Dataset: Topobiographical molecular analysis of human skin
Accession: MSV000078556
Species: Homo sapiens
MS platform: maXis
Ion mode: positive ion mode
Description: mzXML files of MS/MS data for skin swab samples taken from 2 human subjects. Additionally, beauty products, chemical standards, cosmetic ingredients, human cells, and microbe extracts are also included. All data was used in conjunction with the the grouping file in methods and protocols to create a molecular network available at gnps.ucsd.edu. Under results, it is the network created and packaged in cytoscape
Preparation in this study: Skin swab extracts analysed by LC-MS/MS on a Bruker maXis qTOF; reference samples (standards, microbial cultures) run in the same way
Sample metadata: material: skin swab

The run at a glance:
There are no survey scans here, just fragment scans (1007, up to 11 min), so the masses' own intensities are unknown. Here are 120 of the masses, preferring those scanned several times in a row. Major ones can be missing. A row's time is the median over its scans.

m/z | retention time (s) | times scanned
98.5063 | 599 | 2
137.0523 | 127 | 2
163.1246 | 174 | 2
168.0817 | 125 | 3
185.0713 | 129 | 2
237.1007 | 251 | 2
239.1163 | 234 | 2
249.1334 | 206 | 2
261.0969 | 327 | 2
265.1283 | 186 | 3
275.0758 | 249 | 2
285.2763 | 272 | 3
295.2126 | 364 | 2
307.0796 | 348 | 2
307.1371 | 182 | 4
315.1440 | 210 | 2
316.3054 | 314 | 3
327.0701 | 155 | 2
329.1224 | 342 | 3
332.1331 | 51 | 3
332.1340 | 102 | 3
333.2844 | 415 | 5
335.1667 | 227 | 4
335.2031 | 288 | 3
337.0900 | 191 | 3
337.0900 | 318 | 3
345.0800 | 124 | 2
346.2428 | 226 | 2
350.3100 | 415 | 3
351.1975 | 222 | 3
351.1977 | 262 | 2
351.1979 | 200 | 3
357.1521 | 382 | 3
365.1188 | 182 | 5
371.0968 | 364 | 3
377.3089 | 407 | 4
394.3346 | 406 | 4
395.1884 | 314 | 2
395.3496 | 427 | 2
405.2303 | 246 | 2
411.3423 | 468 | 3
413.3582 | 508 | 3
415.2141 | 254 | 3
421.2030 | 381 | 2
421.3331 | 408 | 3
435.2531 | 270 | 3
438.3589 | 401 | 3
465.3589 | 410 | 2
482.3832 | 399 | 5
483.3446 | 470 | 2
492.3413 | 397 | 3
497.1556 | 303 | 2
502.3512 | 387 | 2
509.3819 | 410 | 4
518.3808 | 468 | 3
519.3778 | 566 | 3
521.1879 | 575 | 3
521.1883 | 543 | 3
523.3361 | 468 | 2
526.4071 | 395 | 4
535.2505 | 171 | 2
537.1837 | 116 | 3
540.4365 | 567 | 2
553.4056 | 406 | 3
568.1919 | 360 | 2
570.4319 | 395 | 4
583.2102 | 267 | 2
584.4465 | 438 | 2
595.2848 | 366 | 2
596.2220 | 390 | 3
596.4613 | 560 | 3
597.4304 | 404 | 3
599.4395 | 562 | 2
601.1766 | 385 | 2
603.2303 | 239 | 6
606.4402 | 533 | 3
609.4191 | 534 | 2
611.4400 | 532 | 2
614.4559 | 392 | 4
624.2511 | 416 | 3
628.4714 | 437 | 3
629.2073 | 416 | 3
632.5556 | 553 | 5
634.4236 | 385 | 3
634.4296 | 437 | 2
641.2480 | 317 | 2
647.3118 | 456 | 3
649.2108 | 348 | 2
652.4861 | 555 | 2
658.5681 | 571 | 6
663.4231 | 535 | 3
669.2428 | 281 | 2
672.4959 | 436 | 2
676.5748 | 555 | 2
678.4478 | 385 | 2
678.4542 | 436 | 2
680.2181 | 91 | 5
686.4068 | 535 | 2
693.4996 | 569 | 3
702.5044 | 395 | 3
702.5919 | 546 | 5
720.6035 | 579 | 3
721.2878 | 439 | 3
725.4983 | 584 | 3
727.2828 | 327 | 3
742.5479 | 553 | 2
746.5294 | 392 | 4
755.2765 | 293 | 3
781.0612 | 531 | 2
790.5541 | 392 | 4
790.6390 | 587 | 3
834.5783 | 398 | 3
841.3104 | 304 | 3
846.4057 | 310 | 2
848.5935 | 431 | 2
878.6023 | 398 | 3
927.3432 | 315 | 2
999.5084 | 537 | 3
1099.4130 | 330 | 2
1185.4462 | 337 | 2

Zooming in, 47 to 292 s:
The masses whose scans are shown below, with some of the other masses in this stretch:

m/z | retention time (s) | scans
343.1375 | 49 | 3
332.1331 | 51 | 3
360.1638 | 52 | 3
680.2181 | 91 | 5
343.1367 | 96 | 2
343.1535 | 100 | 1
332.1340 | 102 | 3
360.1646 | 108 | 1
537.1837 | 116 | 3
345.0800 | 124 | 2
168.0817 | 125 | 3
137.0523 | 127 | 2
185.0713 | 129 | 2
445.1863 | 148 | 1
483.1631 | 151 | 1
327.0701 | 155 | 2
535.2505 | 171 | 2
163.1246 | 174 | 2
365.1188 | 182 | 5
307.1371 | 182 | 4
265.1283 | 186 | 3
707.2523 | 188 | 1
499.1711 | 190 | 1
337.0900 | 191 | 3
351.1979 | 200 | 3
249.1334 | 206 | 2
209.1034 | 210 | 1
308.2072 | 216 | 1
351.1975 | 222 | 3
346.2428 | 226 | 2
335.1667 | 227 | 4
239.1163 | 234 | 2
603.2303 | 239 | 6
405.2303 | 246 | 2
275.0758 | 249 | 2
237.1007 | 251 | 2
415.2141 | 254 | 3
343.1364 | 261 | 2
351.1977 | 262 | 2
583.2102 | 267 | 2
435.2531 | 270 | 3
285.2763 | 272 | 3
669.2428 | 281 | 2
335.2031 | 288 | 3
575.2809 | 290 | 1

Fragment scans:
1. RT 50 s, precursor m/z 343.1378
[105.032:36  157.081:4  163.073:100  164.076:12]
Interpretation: Tentative composition C16H23O8+. This ion alone may not settle the call.
Fragment ions: m/z 105.032 C7H5O+; m/z 163.073 C10H11O2+ loss of C6H12O6

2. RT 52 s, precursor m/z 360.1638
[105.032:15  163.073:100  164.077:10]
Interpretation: C16H26NO8+; most likely C16H22O8 as [M+NH4]+. No structure assigned. A better scan would help confirm this.
Fragment ions: m/z 105.032 C7H5O+; m/z 163.073 C10H11O2+ loss of C6H15NO6

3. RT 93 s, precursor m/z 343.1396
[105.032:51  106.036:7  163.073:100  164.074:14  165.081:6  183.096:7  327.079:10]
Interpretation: Tentative composition C16H23O8+. This ion alone may not settle the call.
Fragment ions: m/z 105.032 C7H5O+; m/z 163.073 C10H11O2+ loss of C6H12O6

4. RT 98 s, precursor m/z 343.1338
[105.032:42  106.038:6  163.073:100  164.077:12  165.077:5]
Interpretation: Tentative composition C16H23O8+.
Fragment ions: m/z 105.032 C7H5O+; m/z 163.073 C10H11O2+ loss of C6H12O6
Ranked candidates for C16H22O8 [M+H]+: O=C(OCCCOC1OC(CO)C(O)C(O)C1O)c1ccccc1 (in silico) 0.10; not listed 0.90

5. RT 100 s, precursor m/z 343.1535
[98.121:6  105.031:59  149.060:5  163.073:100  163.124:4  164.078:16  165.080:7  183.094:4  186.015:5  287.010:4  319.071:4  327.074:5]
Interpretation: [M+H]+ of C20H22O5; best candidate, uncertain: Di(propylene glycol) dibenzoate, CC(COCC(C)OC(=O)c1ccccc1)OC(=O)c1ccccc1. A better scan would help confirm this.
Fragment ions: m/z 105.031 C7H5O+; m/z 149.060 C9H9O2+ loss of C11H14O3; m/z 163.073 C10H11O2+ loss of C10H12O3
Ranked candidates for C20H22O5 [M+H]+: Di(propylene glycol) dibenzoate, CC(COCC(C)OC(=O)c1ccccc1)OC(=O)c1ccccc1 0.52; 2-(2-benzoyloxypropoxy)propyl benzoate, CC(COC(=O)c1ccccc1)OCC(C)OC(=O)c1ccccc1 0.16; 3-(3-benzoyloxypropoxy)propyl benzoate, O=C(OCCCOCCCOC(=O)c1ccccc1)c1ccccc1 0.05; 2-(1-benzoyloxypropan-2-yloxy)propyl benzoate, CC(COC(=O)c1ccccc1)OC(C)COC(=O)c1ccccc1 0.05; not listed 0.22

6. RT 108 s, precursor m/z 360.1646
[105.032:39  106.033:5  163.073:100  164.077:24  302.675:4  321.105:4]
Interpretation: C16H26NO8+; most likely C16H22O8 as [M+NH4]+. No structure assigned. A better scan would help confirm this.
Fragment ions: m/z 105.032 C7H5O+; m/z 163.073 C10H11O2+ loss of C6H15NO6

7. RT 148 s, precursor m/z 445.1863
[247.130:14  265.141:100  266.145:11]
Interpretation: Tentative composition C22H30NaO8+. A better scan would help confirm this.

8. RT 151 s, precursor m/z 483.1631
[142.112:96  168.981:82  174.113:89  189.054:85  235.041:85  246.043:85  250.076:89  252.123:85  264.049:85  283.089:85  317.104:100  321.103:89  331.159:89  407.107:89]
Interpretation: Tentative composition C21H32KO10+. This ion alone may not settle the call.

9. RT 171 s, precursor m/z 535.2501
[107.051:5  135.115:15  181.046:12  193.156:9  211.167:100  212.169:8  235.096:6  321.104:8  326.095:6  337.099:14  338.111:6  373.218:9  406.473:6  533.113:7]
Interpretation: Tentative composition C28H39O10+. A better scan would help confirm this.
Fragment ions: m/z 135.115 C10H15+; m/z 193.156 C13H21O+; m/z 211.167 C13H23O2+; m/z 235.096 C13H15O4+

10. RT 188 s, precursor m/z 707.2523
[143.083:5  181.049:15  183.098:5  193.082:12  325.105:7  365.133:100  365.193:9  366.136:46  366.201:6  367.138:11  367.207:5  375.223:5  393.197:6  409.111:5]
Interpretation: Tentative composition C32H44NaO16+.
Fragment ions: m/z 181.049 C9H9O4+; m/z 183.098 C8H16NaO3+; m/z 193.082 C9H14NaO3+; m/z 375.223 C24H32NaO2+

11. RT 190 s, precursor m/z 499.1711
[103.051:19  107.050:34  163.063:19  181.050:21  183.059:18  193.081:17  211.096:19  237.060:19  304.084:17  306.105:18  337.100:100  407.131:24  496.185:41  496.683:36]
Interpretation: Tentative composition C23H29O12+. What was isolated is the M+2 isotope of that ion.

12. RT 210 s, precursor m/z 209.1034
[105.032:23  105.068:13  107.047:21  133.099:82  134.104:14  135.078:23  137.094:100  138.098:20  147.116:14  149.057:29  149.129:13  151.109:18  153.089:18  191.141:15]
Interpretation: Tentative composition C9H13N4O2+. A better scan would help confirm this.

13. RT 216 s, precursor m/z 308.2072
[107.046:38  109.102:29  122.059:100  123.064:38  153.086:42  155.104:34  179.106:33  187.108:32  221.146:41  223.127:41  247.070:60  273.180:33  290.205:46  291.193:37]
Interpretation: Tentative composition C14H30NO6+. A better scan would help confirm this.

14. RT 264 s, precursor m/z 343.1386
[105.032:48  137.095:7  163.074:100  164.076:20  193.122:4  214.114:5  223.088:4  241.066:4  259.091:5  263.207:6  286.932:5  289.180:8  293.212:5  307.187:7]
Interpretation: Tentative composition C16H23O8+. This ion alone may not settle the call.
Fragment ions: m/z 105.032 C7H5O+; m/z 137.095 C9H13O+; m/z 163.074 C10H11O2+ loss of C6H12O6; m/z 193.122 C12H17O2+ loss of C4H6O6

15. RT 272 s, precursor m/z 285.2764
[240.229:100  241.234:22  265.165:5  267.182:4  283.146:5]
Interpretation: Tentative composition C18H37O2+. A better scan would help confirm this.

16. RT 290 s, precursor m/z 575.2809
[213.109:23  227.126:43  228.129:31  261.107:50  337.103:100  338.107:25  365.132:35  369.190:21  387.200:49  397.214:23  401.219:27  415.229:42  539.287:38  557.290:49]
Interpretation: Tentative composition C27H39N6O8+. This spectrum alone may not be enough to confirm it.
Fragment ions: m/z 228.129 C5H18N5O5+
Ranked candidates for C27H38N6O8 [M+H]+: CC(NC(=O)CNC(=O)C1CCCN1C(=O)C1CCCN1C(=O)C(N)Cc1ccccc1)C(=O)NC(CO)C(=O)O (in silico) 0.09; NC(=O)CCC(NC(=O)C1CCCN1C(=O)C1CCCN1C(=O)C(N)Cc1ccccc1)C(=O)NC(CO)C(=O)O 0.05; not listed 0.86

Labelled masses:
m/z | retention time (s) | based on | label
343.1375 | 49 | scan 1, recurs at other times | tentatively C16H23O8+ (perhaps background, or a peak's tail)
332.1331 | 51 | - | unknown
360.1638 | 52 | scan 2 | probably C16H22O8 [M+NH4]+
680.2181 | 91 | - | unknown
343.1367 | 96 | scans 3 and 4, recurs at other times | tentatively C16H23O8+ (perhaps background, or a peak's tail)
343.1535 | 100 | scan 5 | tentatively Di(propylene glycol) dibenzoate, C20H22O5 [M+H]+, usually a lab contaminant
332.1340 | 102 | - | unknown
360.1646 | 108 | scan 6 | probably C16H22O8 [M+NH4]+
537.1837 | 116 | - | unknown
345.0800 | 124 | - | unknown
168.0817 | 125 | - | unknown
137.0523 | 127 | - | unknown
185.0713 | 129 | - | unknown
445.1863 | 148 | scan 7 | tentatively C22H30NaO8+
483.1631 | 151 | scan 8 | tentatively C21H32KO10+
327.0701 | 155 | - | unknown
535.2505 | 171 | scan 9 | tentatively C28H39O10+
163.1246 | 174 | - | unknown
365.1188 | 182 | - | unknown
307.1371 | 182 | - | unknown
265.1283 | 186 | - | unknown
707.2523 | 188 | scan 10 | tentatively C32H44NaO16+
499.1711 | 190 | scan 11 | perhaps an isotope peak of C23H29O12+
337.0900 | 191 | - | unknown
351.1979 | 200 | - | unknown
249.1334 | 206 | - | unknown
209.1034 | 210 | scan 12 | tentatively C9H13N4O2+
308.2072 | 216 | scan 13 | tentatively C14H30NO6+
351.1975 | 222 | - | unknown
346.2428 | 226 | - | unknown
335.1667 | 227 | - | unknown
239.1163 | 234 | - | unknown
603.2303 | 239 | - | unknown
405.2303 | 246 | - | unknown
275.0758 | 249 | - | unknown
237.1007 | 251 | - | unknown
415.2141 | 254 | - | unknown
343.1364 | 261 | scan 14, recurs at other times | tentatively C16H23O8+ (perhaps background, or a peak's tail)
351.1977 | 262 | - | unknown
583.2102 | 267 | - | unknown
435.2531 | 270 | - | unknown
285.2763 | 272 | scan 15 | tentatively C18H37O2+
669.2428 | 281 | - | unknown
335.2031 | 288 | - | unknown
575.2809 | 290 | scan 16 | tentatively C27H39N6O8+